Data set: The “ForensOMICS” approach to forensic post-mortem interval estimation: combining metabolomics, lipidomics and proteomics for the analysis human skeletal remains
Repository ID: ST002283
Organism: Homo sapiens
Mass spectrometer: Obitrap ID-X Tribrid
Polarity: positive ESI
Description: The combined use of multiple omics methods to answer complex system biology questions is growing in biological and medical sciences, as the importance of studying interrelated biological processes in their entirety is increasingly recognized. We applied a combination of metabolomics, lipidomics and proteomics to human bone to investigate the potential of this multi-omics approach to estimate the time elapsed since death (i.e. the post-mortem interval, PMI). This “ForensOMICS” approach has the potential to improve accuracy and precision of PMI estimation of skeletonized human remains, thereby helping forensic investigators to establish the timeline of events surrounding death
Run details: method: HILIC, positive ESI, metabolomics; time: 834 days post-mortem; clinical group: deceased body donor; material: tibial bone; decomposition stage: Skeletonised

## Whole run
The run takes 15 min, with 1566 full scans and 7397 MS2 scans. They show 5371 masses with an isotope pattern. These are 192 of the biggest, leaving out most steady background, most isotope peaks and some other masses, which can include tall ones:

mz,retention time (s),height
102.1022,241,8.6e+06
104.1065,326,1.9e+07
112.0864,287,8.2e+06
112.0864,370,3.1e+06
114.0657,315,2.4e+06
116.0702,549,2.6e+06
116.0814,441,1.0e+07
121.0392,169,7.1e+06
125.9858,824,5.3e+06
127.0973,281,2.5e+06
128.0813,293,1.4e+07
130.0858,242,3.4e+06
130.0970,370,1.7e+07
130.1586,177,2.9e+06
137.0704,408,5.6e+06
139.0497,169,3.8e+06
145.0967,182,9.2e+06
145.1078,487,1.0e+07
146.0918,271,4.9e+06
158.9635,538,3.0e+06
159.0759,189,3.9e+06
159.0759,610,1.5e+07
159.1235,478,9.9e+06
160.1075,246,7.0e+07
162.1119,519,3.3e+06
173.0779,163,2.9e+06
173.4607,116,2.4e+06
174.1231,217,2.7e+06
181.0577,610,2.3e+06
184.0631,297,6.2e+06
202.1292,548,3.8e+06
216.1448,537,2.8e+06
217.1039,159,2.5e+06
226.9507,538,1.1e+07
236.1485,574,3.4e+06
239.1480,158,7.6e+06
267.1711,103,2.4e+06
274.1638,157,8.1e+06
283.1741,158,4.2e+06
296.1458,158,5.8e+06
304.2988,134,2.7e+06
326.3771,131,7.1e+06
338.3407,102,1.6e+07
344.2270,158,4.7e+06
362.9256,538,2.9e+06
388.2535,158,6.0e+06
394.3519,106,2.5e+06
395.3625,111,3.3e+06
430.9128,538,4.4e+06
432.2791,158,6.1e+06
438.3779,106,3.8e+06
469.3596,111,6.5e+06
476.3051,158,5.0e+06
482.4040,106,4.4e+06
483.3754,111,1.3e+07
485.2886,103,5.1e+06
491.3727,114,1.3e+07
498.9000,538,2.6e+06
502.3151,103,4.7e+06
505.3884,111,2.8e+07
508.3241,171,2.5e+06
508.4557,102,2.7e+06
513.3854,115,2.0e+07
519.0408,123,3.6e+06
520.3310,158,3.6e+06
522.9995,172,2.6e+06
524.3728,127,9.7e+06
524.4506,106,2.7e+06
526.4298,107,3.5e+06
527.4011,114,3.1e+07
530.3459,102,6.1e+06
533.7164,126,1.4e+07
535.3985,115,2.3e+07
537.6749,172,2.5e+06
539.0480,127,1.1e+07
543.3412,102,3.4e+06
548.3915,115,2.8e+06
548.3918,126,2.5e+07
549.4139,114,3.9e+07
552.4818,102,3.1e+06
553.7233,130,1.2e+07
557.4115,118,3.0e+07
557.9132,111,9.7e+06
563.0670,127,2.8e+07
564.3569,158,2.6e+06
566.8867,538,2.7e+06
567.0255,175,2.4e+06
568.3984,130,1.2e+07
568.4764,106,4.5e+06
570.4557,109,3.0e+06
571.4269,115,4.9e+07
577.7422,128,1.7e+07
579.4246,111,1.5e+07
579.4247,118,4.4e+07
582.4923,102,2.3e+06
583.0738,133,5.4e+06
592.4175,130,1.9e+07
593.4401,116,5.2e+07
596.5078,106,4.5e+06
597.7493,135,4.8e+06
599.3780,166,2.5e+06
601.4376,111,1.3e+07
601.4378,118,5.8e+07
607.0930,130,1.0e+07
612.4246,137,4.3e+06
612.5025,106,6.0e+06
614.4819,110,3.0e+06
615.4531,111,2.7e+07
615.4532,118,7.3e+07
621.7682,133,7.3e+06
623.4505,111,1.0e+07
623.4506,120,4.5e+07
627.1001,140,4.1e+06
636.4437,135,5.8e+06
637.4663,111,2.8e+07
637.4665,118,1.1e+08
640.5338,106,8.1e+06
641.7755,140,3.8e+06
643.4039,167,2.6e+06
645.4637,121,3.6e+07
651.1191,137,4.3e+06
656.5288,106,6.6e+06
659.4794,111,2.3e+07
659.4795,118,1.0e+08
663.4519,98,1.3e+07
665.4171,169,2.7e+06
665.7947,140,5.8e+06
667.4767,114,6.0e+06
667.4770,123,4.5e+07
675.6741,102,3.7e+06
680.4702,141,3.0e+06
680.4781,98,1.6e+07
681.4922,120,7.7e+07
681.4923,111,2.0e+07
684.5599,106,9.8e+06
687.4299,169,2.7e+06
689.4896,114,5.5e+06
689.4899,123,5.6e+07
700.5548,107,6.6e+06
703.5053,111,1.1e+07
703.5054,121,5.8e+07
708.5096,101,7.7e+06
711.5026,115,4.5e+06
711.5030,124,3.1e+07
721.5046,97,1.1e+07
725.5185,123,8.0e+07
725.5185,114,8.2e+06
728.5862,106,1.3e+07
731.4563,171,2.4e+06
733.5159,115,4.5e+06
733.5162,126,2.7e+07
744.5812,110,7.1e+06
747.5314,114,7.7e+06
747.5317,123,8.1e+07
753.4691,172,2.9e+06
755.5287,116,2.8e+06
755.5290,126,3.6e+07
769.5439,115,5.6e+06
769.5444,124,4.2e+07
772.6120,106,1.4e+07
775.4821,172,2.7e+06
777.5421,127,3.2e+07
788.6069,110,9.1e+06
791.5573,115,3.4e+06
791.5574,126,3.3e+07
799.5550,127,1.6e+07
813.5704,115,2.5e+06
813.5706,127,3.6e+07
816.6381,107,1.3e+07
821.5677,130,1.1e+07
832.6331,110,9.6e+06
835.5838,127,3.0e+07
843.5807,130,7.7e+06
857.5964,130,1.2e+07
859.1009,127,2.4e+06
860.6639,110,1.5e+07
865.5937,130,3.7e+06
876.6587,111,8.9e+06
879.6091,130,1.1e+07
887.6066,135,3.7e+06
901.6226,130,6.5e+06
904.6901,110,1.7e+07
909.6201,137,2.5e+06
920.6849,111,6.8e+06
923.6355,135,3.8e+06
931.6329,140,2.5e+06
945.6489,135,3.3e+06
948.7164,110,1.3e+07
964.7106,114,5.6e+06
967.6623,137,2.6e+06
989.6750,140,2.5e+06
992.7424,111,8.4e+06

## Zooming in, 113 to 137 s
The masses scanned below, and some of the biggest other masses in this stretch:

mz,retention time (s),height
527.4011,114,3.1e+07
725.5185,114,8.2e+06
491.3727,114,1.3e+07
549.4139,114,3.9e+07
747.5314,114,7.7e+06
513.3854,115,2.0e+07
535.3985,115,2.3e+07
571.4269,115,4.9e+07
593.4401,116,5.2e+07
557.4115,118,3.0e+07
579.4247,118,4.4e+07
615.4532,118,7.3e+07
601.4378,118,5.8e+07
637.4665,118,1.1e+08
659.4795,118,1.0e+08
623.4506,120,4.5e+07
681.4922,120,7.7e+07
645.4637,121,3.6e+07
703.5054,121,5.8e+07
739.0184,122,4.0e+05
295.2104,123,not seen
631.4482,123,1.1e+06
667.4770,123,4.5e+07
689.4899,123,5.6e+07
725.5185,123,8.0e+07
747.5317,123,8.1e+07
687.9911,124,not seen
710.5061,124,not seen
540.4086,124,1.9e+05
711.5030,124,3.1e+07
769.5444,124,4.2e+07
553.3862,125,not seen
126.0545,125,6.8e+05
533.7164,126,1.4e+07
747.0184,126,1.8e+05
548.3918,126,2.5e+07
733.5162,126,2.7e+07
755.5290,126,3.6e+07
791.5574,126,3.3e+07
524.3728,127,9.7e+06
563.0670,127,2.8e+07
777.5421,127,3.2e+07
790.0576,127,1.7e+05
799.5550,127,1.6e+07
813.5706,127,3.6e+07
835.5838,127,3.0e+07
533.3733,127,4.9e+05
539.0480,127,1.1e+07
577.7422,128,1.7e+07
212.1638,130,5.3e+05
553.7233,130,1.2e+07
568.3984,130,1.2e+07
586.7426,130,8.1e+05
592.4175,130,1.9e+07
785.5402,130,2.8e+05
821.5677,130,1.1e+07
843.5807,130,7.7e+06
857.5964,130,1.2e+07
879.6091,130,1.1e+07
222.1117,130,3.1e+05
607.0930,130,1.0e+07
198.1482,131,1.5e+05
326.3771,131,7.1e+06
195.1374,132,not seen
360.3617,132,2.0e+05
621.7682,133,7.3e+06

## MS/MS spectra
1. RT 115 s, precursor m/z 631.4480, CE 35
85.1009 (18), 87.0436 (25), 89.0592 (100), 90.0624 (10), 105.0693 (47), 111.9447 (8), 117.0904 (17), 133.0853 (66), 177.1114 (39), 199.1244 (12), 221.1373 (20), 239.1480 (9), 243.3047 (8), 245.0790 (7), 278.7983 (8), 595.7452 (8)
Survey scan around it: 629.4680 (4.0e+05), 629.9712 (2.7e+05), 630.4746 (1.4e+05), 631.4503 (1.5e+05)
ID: Formula: undetermined. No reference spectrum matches.

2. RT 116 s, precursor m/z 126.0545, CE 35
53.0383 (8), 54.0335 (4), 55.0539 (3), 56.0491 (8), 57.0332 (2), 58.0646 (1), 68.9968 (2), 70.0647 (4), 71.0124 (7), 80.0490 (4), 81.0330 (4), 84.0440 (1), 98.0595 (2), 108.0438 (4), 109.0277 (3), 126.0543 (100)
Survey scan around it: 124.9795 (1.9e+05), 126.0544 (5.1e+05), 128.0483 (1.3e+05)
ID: Likely formula C6H7NO2 ([M+H]+, ion C6H8NO2+).
Annotated peaks: m/z 126.0543 C6H8NO2+ precursor | m/z 109.0277 C6H5O2+ loss of NH3 | m/z 108.0438 C6H6NO+ loss of H2O | m/z 98.0595 C5H8NO+ loss of CO | m/z 84.0440 C4H6NO+ loss of C2H2O | m/z 81.0330 C5H5O+ loss of CH3NO | m/z 80.0490 C5H6N+ loss of CH2O2 | m/z 71.0124 C3H3O2+ loss of C3H5N | m/z 70.0647 C4H8N+ loss of C2O2 | m/z 68.9968 C3HO2+ loss of C3H7N | m/z 57.0332 C3H5O+ loss of C3H3NO | m/z 56.0491 C3H6N+ loss of C3H2O2 | m/z 55.0539 C4H7+ loss of C2HNO2 | m/z 54.0335 C3H4N+ loss of C3H4O2 | m/z 53.0383 C4H5+ loss of C2H3NO2
Chance of each structure for C6H7NO2 [M+H]+: 2-methyl-4H-1,4-oxazepin-5-one, CC1=CNC(=O)C=CO1: 0.06 | Cc1occc(=O)c1N (in silico): 0.04 | Cc1c(N)occc1=O (in silico): 0.03 | something else: 0.87

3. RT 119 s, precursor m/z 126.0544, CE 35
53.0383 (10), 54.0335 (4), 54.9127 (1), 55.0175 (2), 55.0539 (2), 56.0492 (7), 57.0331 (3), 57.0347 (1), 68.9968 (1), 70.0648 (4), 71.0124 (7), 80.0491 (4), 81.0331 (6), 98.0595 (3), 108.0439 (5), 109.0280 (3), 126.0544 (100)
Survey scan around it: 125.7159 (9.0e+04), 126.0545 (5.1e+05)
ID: Likely formula C6H7NO2 ([M+H]+, ion C6H8NO2+).
Annotated peaks: m/z 126.0544 C6H8NO2+ precursor | m/z 109.0280 C6H5O2+ loss of NH3 | m/z 108.0439 C6H6NO+ loss of H2O | m/z 98.0595 C5H8NO+ loss of CO | m/z 81.0331 C5H5O+ loss of CH3NO | m/z 80.0491 C5H6N+ loss of CH2O2 | m/z 71.0124 C3H3O2+ loss of C3H5N | m/z 70.0648 C4H8N+ loss of C2O2 | m/z 68.9968 C3HO2+ loss of C3H7N | m/z 57.0331 C3H5O+ loss of C3H3NO | m/z 56.0492 C3H6N+ loss of C3H2O2 | m/z 55.0539 C4H7+ loss of C2HNO2 | m/z 55.0175 C3H3O+ loss of C3H5NO | m/z 54.0335 C3H4N+ loss of C3H4O2 | m/z 53.0383 C4H5+ loss of C2H3NO2
Chance of each structure for C6H7NO2 [M+H]+: 2-methyl-4H-1,4-oxazepin-5-one, CC1=CNC(=O)C=CO1: 0.06 | Cc1occc(=O)c1N (in silico): 0.04 | Cc1c(N)occc1=O (in silico): 0.03 | something else: 0.87

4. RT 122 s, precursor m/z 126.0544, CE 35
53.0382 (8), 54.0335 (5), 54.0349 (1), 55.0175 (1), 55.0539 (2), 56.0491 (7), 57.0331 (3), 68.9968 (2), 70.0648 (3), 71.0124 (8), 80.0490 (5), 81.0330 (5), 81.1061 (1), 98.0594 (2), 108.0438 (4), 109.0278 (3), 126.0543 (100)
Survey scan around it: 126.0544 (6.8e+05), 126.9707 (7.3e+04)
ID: Likely formula C6H7NO2 ([M+H]+, ion C6H8NO2+).
Annotated peaks: m/z 126.0543 C6H8NO2+ precursor | m/z 109.0278 C6H5O2+ loss of NH3 | m/z 108.0438 C6H6NO+ loss of H2O | m/z 98.0594 C5H8NO+ loss of CO | m/z 81.0330 C5H5O+ loss of CH3NO | m/z 80.0490 C5H6N+ loss of CH2O2 | m/z 71.0124 C3H3O2+ loss of C3H5N | m/z 70.0648 C4H8N+ loss of C2O2 | m/z 68.9968 C3HO2+ loss of C3H7N | m/z 57.0331 C3H5O+ loss of C3H3NO | m/z 56.0491 C3H6N+ loss of C3H2O2 | m/z 55.0539 C4H7+ loss of C2HNO2 | m/z 55.0175 C3H3O+ loss of C3H5NO | m/z 54.0335 C3H4N+ loss of C3H4O2 | m/z 53.0382 C4H5+ loss of C2H3NO2
Chance of each structure for C6H7NO2 [M+H]+: 2-methyl-4H-1,4-oxazepin-5-one, CC1=CNC(=O)C=CO1: 0.06 | Cc1occc(=O)c1N (in silico): 0.04 | Cc1c(N)occc1=O (in silico): 0.03 | something else: 0.87

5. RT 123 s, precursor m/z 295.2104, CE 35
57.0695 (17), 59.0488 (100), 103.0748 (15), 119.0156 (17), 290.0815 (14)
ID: Likely formula C14H30O6 ([M+H]+, ion C14H31O6+).
Annotated peaks: m/z 103.0748 C5H11O2+ | m/z 59.0488 C3H7O+ | m/z 57.0695 C4H9+
Chance of each structure for C14H30O6 [M+H]+: 3,6,9,12,15,18-Hexaoxaicosane, CCOCCOCCOCCOCCOCCOCC: 0.09 | 1-methoxy-4-[4-(4-methoxybutylperoxy)butylperoxy]butane, COCCCCOOCCCCOOCCCCOC: 0.04 | COCCOCC(C)(COCCOC)COCCOC: 0.04 | something else: 0.83

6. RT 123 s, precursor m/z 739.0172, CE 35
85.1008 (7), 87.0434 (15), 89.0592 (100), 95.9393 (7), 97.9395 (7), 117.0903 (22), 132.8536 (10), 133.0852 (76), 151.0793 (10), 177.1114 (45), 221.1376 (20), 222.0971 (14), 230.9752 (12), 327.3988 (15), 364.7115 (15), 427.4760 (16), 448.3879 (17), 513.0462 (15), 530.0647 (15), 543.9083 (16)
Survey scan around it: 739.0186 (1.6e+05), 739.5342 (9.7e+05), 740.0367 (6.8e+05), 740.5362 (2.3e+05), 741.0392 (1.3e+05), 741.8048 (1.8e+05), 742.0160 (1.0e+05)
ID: Formula: undetermined. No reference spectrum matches. The spectrum may be mixed.

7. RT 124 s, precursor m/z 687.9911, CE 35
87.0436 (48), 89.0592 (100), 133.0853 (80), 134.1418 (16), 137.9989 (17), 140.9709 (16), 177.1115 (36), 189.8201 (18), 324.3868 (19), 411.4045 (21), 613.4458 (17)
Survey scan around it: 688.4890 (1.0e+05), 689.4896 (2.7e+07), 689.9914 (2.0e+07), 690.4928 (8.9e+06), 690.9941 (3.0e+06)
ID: Formula: undetermined. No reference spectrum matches.

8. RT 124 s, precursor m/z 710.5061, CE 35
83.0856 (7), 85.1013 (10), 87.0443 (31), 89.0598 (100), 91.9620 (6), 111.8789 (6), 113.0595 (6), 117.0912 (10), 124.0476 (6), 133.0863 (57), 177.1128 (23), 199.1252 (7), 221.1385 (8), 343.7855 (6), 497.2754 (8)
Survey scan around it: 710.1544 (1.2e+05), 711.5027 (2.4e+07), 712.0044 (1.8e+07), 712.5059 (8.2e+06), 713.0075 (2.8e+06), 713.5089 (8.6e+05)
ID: Formula: undetermined. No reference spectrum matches.

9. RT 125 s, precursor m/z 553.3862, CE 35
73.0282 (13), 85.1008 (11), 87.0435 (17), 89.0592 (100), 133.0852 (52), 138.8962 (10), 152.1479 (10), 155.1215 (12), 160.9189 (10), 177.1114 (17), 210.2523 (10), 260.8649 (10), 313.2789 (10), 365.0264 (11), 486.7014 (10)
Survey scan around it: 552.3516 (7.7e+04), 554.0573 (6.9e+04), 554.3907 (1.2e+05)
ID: Formula: undetermined. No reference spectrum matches.

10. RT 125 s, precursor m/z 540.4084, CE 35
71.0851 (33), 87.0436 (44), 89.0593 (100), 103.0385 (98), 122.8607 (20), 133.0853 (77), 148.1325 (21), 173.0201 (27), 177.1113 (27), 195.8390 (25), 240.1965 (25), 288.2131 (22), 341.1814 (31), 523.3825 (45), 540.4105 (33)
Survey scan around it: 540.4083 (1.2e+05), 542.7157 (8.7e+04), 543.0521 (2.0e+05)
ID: Composition C27H58NO9+; not identified further. Class: Carboxylic acids and derivatives.
Annotated peaks: m/z 540.4105 C27H58NO9+ precursor | m/z 523.3825 C27H55O9+ loss of NH3 | m/z 177.1113 C8H17O4+ | m/z 133.0853 C6H13O3+ | m/z 103.0385 C4H7O3+ | m/z 89.0593 C4H9O2+ | m/z 87.0436 C4H7O2+ | m/z 71.0851 C5H11+

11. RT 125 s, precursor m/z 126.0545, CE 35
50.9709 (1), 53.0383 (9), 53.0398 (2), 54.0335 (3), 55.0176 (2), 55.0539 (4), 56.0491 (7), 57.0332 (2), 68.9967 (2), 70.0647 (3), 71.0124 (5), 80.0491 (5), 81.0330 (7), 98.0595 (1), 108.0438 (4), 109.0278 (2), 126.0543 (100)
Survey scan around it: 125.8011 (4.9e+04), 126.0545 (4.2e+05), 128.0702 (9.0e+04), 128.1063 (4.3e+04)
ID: Likely formula C6H7NO2 ([M+H]+, ion C6H8NO2+).
Annotated peaks: m/z 126.0543 C6H8NO2+ precursor | m/z 109.0278 C6H5O2+ loss of NH3 | m/z 108.0438 C6H6NO+ loss of H2O | m/z 98.0595 C5H8NO+ loss of CO | m/z 81.0330 C5H5O+ loss of CH3NO | m/z 80.0491 C5H6N+ loss of CH2O2 | m/z 71.0124 C3H3O2+ loss of C3H5N | m/z 70.0647 C4H8N+ loss of C2O2 | m/z 68.9967 C3HO2+ loss of C3H7N | m/z 57.0332 C3H5O+ loss of C3H3NO | m/z 56.0491 C3H6N+ loss of C3H2O2 | m/z 55.0539 C4H7+ loss of C2HNO2 | m/z 55.0176 C3H3O+ loss of C3H5NO | m/z 54.0335 C3H4N+ loss of C3H4O2 | m/z 53.0383 C4H5+ loss of C2H3NO2
Chance of each structure for C6H7NO2 [M+H]+: 2-methyl-4H-1,4-oxazepin-5-one, CC1=CNC(=O)C=CO1: 0.06 | Cc1occc(=O)c1N (in silico): 0.04 | Cc1c(N)occc1=O (in silico): 0.03 | something else: 0.87

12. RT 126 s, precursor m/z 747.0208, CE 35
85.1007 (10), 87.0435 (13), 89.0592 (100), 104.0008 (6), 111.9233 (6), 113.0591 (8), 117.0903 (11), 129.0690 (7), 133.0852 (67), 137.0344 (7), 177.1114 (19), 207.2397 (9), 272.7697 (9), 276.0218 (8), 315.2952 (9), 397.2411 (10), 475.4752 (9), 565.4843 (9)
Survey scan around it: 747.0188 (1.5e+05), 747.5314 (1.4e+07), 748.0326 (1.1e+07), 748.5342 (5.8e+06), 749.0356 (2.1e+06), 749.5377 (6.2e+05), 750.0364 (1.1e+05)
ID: Formula: undetermined. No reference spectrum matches. The spectrum may be mixed.

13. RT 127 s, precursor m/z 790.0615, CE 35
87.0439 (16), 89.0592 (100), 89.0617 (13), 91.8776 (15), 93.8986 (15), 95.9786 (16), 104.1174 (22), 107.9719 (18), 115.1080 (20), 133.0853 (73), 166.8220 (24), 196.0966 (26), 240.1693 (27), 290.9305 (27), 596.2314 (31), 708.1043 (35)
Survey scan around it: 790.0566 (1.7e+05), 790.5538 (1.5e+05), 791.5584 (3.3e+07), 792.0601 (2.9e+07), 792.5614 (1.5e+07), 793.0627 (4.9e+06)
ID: Formula: undetermined. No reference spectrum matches.

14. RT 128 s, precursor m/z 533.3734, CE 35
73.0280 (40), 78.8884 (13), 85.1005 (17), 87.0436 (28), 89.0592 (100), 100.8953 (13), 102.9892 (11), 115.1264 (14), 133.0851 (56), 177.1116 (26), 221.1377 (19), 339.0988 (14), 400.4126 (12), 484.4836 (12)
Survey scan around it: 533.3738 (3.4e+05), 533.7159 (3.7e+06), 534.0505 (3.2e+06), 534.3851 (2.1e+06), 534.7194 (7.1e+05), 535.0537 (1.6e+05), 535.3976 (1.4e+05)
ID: Formula: undetermined. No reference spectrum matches. The spectrum may be mixed.

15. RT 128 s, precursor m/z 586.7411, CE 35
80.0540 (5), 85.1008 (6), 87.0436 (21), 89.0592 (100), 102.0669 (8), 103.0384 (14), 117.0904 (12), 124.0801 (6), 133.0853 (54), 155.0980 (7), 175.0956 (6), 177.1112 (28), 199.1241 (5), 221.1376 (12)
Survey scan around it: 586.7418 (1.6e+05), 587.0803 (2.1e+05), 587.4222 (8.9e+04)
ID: Formula: undetermined. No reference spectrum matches. The spectrum may be mixed.

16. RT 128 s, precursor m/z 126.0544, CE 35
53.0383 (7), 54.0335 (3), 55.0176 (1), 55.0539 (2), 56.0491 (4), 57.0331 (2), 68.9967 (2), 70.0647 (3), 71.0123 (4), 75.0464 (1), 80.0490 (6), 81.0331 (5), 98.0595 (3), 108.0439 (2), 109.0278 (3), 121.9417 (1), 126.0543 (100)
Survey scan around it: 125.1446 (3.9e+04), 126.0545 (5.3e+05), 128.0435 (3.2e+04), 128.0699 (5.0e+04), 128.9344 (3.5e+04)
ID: Likely formula C6H7NO2 ([M+H]+, ion C6H8NO2+).
Annotated peaks: m/z 126.0543 C6H8NO2+ precursor | m/z 109.0278 C6H5O2+ loss of NH3 | m/z 108.0439 C6H6NO+ loss of H2O | m/z 98.0595 C5H8NO+ loss of CO | m/z 81.0331 C5H5O+ loss of CH3NO | m/z 80.0490 C5H6N+ loss of CH2O2 | m/z 71.0123 C3H3O2+ loss of C3H5N | m/z 70.0647 C4H8N+ loss of C2O2 | m/z 68.9967 C3HO2+ loss of C3H7N | m/z 57.0331 C3H5O+ loss of C3H3NO | m/z 56.0491 C3H6N+ loss of C3H2O2 | m/z 55.0539 C4H7+ loss of C2HNO2 | m/z 55.0176 C3H3O+ loss of C3H5NO | m/z 54.0335 C3H4N+ loss of C3H4O2 | m/z 53.0383 C4H5+ loss of C2H3NO2
Chance of each structure for C6H7NO2 [M+H]+: 2-methyl-4H-1,4-oxazepin-5-one, CC1=CNC(=O)C=CO1: 0.06 | Cc1occc(=O)c1N (in silico): 0.04 | Cc1c(N)occc1=O (in silico): 0.03 | something else: 0.87

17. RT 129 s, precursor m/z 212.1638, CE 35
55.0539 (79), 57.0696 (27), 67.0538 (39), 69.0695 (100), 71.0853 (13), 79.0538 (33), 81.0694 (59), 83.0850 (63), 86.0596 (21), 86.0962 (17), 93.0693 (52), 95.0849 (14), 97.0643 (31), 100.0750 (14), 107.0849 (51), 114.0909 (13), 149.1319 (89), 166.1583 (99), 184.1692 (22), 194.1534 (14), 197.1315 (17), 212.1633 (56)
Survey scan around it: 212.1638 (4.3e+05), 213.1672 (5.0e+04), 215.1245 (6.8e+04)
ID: Composition C12H22NO2+; not identified further.
Annotated peaks: m/z 212.1633 C12H22NO2+ precursor | m/z 194.1534 C12H20NO+ loss of H2O | m/z 184.1692 C11H22NO+ loss of CO | m/z 166.1583 C11H20N+ loss of CH2O2 | m/z 149.1319 C11H17+ loss of CH5NO2 | m/z 114.0909 C6H12NO+ loss of C6H10O | m/z 107.0849 C8H11+ | m/z 100.0750 C5H10NO+ | m/z 97.0643 C6H9O+ | m/z 95.0849 C7H11+ | m/z 93.0693 C7H9+ | m/z 86.0962 C5H12N+ | m/z 86.0596 C4H8NO+ | m/z 83.0850 C6H11+ | m/z 81.0694 C6H9+ | m/z 79.0538 C6H7+ | m/z 71.0853 C5H11+ | m/z 69.0695 C5H9+ | m/z 67.0538 C5H7+ | m/z 57.0696 C4H9+ | m/z 55.0539 C4H7+

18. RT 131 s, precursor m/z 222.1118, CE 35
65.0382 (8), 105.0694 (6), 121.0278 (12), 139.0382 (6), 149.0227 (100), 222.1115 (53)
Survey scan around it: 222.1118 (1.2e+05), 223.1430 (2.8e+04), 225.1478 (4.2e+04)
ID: Composition C12H16NO3+; not identified further.
Annotated peaks: m/z 222.1115 C12H16NO3+ precursor | m/z 149.0227 C8H5O3+ loss of C4H11N | m/z 139.0382 C7H7O3+ loss of C5H9N | m/z 121.0278 C7H5O2+ | m/z 105.0694 C8H9+ | m/z 65.0382 C5H5+

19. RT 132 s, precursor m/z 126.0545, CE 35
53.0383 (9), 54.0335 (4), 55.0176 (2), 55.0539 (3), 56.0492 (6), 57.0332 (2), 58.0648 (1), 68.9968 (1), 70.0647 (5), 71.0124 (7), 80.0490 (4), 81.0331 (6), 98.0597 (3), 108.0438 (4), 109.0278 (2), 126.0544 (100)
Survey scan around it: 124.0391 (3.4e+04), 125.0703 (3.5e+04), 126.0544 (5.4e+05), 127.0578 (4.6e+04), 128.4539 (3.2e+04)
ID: Likely formula C6H7NO2 ([M+H]+, ion C6H8NO2+).
Annotated peaks: m/z 126.0544 C6H8NO2+ precursor | m/z 109.0278 C6H5O2+ loss of NH3 | m/z 108.0438 C6H6NO+ loss of H2O | m/z 98.0597 C5H8NO+ loss of CO | m/z 81.0331 C5H5O+ loss of CH3NO | m/z 80.0490 C5H6N+ loss of CH2O2 | m/z 71.0124 C3H3O2+ loss of C3H5N | m/z 70.0647 C4H8N+ loss of C2O2 | m/z 68.9968 C3HO2+ loss of C3H7N | m/z 57.0332 C3H5O+ loss of C3H3NO | m/z 56.0492 C3H6N+ loss of C3H2O2 | m/z 55.0539 C4H7+ loss of C2HNO2 | m/z 55.0176 C3H3O+ loss of C3H5NO | m/z 54.0335 C3H4N+ loss of C3H4O2 | m/z 53.0383 C4H5+ loss of C2H3NO2
Chance of each structure for C6H7NO2 [M+H]+: 2-methyl-4H-1,4-oxazepin-5-one, CC1=CNC(=O)C=CO1: 0.06 | Cc1occc(=O)c1N (in silico): 0.04 | Cc1c(N)occc1=O (in silico): 0.03 | something else: 0.87

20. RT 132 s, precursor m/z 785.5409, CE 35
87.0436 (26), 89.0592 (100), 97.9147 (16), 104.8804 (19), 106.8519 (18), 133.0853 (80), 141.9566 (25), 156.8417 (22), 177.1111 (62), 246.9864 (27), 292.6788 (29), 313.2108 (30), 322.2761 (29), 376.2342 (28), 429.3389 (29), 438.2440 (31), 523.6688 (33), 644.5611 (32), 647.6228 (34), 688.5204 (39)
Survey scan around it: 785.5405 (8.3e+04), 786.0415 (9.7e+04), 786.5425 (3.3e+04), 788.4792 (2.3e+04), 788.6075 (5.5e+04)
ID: Formula: undetermined. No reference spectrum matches. The spectrum may be mixed.

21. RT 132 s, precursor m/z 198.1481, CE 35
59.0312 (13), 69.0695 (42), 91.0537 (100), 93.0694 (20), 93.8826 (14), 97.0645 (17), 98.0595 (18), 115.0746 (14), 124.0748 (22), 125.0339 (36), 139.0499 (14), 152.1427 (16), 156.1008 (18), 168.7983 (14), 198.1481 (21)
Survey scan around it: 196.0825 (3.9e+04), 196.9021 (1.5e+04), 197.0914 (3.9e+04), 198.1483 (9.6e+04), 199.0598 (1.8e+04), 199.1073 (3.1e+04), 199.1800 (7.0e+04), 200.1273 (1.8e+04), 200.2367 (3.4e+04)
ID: Composition C11H20NO2+; not identified further.
Annotated peaks: m/z 198.1481 C11H20NO2+ precursor | m/z 156.1008 C8H14NO2+ loss of C3H6 | m/z 152.1427 C10H18N+ loss of CH2O2 | m/z 124.0748 C7H10NO+ loss of C4H10O | m/z 115.0746 C6H11O2+ loss of C5H9N | m/z 98.0595 C5H8NO+ | m/z 97.0645 C6H9O+ | m/z 93.0694 C7H9+ | m/z 91.0537 C7H7+ | m/z 69.0695 C5H9+

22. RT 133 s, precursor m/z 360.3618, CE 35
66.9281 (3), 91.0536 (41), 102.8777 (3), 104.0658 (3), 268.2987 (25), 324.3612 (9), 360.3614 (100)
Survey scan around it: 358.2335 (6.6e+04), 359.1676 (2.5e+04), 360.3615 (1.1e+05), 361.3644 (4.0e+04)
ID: [M]+ of C25H46N: Cetalkonium, CCCCCCCCCCCCCCCC[N+](C)(C)Cc1ccccc1, or an isomer much like it. Class: Benzene and substituted derivatives.
Annotated peaks: m/z 360.3614 C25H46N+ precursor | m/z 268.2987 C18H38N+ loss of C7H8 | m/z 91.0536 C7H7+

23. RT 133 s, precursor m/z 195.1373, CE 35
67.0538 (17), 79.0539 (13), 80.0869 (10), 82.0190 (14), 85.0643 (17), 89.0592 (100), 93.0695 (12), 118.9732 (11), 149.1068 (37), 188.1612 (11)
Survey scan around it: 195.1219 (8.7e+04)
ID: Composition C12H19O2+; not identified further.
Annotated peaks: m/z 93.0695 C7H9+ | m/z 85.0643 C5H9O+ | m/z 79.0539 C6H7+ | m/z 67.0538 C5H7+

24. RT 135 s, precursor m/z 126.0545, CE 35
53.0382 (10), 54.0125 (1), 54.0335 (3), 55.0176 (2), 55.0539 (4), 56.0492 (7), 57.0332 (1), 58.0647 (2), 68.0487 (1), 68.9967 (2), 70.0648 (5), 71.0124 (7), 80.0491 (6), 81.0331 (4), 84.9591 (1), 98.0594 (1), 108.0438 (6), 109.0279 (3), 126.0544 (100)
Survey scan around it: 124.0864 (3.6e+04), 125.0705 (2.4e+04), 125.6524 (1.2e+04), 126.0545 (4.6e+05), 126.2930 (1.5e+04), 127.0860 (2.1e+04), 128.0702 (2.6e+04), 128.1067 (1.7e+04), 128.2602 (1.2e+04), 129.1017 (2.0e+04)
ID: Composition C6H8NO2+; not identified further.
Annotated peaks: m/z 126.0544 C6H8NO2+ precursor | m/z 109.0279 C6H5O2+ loss of NH3 | m/z 108.0438 C6H6NO+ loss of H2O | m/z 98.0594 C5H8NO+ loss of CO | m/z 81.0331 C5H5O+ loss of CH3NO | m/z 80.0491 C5H6N+ loss of CH2O2 | m/z 71.0124 C3H3O2+ loss of C3H5N | m/z 70.0648 C4H8N+ loss of C2O2 | m/z 68.9967 C3HO2+ loss of C3H7N | m/z 68.0487 C4H6N+ loss of C2H2O2 | m/z 57.0332 C3H5O+ loss of C3H3NO | m/z 56.0492 C3H6N+ loss of C3H2O2 | m/z 55.0539 C4H7+ loss of C2HNO2 | m/z 55.0176 C3H3O+ loss of C3H5NO | m/z 54.0335 C3H4N+ loss of C3H4O2 | m/z 53.0382 C4H5+ loss of C2H3NO2

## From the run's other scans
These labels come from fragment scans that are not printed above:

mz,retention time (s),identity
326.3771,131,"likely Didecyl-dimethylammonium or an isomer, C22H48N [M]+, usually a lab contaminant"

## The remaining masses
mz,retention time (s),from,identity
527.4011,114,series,"probably a PEG-type polymer or detergent, in a series 44.026 Da apart in neutral mass"
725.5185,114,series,"probably a PEG-type polymer or detergent, in a series 44.026 Da apart in neutral mass"
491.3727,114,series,"probably a PEG-type polymer or detergent, in a series 44.026 Da apart in neutral mass"
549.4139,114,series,"probably a PEG-type polymer or detergent, in a series 44.026 Da apart in neutral mass"
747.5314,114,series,"probably a PEG-type polymer or detergent, in a series 44.026 Da apart in neutral mass"
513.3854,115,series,"probably a PEG-type polymer or detergent, in a series 44.026 Da apart in neutral mass"
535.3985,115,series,"probably a PEG-type polymer or detergent, in a series 44.026 Da apart in neutral mass"
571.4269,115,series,"probably a PEG-type polymer or detergent, in a series 44.026 Da apart in neutral mass"
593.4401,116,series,"probably a PEG-type polymer or detergent, in a series 44.026 Da apart in neutral mass"
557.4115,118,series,"probably a PEG-type polymer or detergent, in a series 44.026 Da apart in neutral mass"
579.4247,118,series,"probably a PEG-type polymer or detergent, in a series 44.026 Da apart in neutral mass"
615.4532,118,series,"probably a PEG-type polymer or detergent, in a series 44.026 Da apart in neutral mass"
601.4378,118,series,"probably a PEG-type polymer or detergent, in a series 44.026 Da apart in neutral mass"
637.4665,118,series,"probably a PEG-type polymer or detergent, in a series 44.026 Da apart in neutral mass"
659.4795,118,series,"probably a PEG-type polymer or detergent, in a series 44.026 Da apart in neutral mass"
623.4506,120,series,"probably a PEG-type polymer or detergent, in a series 44.026 Da apart in neutral mass"
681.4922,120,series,"probably a PEG-type polymer or detergent, in a series 44.026 Da apart in neutral mass"
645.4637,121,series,"probably a PEG-type polymer or detergent, in a series 44.026 Da apart in neutral mass"
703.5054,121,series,"probably a PEG-type polymer or detergent, in a series 44.026 Da apart in neutral mass"
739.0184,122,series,"probably a PEG-type polymer or detergent, in a series 44.026 Da apart in neutral mass"
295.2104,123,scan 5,"probably C14H30O6 [M+H]+ (not in the survey scan, so doubtful)"
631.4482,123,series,"probably a PEG-type polymer or detergent, in a series 44.026 Da apart in neutral mass"
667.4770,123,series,"probably a PEG-type polymer or detergent, in a series 44.026 Da apart in neutral mass"
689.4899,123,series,"probably a PEG-type polymer or detergent, in a series 44.026 Da apart in neutral mass"
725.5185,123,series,"probably a PEG-type polymer or detergent, in a series 44.026 Da apart in neutral mass"
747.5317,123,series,"probably a PEG-type polymer or detergent, in a series 44.026 Da apart in neutral mass"
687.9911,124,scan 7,unknown
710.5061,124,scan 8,unknown
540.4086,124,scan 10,"C27H58NO9+, in a PEG-type series, so probably a contaminant"
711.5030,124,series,"probably a PEG-type polymer or detergent, in a series 44.026 Da apart in neutral mass"
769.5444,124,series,"probably a PEG-type polymer or detergent, in a series 44.026 Da apart in neutral mass"
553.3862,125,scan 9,unknown
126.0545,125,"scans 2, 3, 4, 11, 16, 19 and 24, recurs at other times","probably C6H7NO2 [M+H]+ (perhaps background, or a peak's tail)"
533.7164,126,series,"probably a PEG-type polymer or detergent, in a series 44.026 Da apart in neutral mass"
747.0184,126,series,"probably a PEG-type polymer or detergent, in a series 44.026 Da apart in neutral mass"
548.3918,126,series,"probably a PEG-type polymer or detergent, in a series 44.026 Da apart in neutral mass"
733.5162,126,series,"probably a PEG-type polymer or detergent, in a series 44.026 Da apart in neutral mass"
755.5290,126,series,"probably a PEG-type polymer or detergent, in a series 44.026 Da apart in neutral mass"
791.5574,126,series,"probably a PEG-type polymer or detergent, in a series 44.026 Da apart in neutral mass"
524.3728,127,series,"probably a PEG-type polymer or detergent, in a series 44.026 Da apart in neutral mass"
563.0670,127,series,"probably a PEG-type polymer or detergent, in a series 44.026 Da apart in neutral mass"
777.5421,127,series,"probably a PEG-type polymer or detergent, in a series 44.026 Da apart in neutral mass"
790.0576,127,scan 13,unknown
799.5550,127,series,"probably a PEG-type polymer or detergent, in a series 44.026 Da apart in neutral mass"
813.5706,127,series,"probably a PEG-type polymer or detergent, in a series 44.026 Da apart in neutral mass"
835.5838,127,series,"probably a PEG-type polymer or detergent, in a series 44.026 Da apart in neutral mass"
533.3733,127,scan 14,unknown
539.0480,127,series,"probably a PEG-type polymer or detergent, in a series 44.026 Da apart in neutral mass"
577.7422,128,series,"probably a PEG-type polymer or detergent, in a series 44.026 Da apart in neutral mass"
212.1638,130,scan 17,C12H22NO2+
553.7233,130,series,"probably a PEG-type polymer or detergent, in a series 44.026 Da apart in neutral mass"
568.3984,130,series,"probably a PEG-type polymer or detergent, in a series 44.026 Da apart in neutral mass"
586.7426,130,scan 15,unknown
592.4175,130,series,"probably a PEG-type polymer or detergent, in a series 44.026 Da apart in neutral mass"
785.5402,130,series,"probably a PEG-type polymer or detergent, in a series 44.026 Da apart in neutral mass"
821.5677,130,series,"probably a PEG-type polymer or detergent, in a series 44.026 Da apart in neutral mass"
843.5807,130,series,"probably a PEG-type polymer or detergent, in a series 44.026 Da apart in neutral mass"
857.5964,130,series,"probably a PEG-type polymer or detergent, in a series 44.026 Da apart in neutral mass"
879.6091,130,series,"probably a PEG-type polymer or detergent, in a series 44.026 Da apart in neutral mass"
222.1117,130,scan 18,C12H16NO3+
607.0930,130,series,"probably a PEG-type polymer or detergent, in a series 44.026 Da apart in neutral mass"
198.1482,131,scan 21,C11H20NO2+
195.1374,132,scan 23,"C12H19O2+ (not in the survey scan, so doubtful)"
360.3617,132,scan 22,"Cetalkonium or an isomer, C25H46N [M]+, usually a lab contaminant"
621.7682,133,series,"probably a PEG-type polymer or detergent, in a series 44.026 Da apart in neutral mass"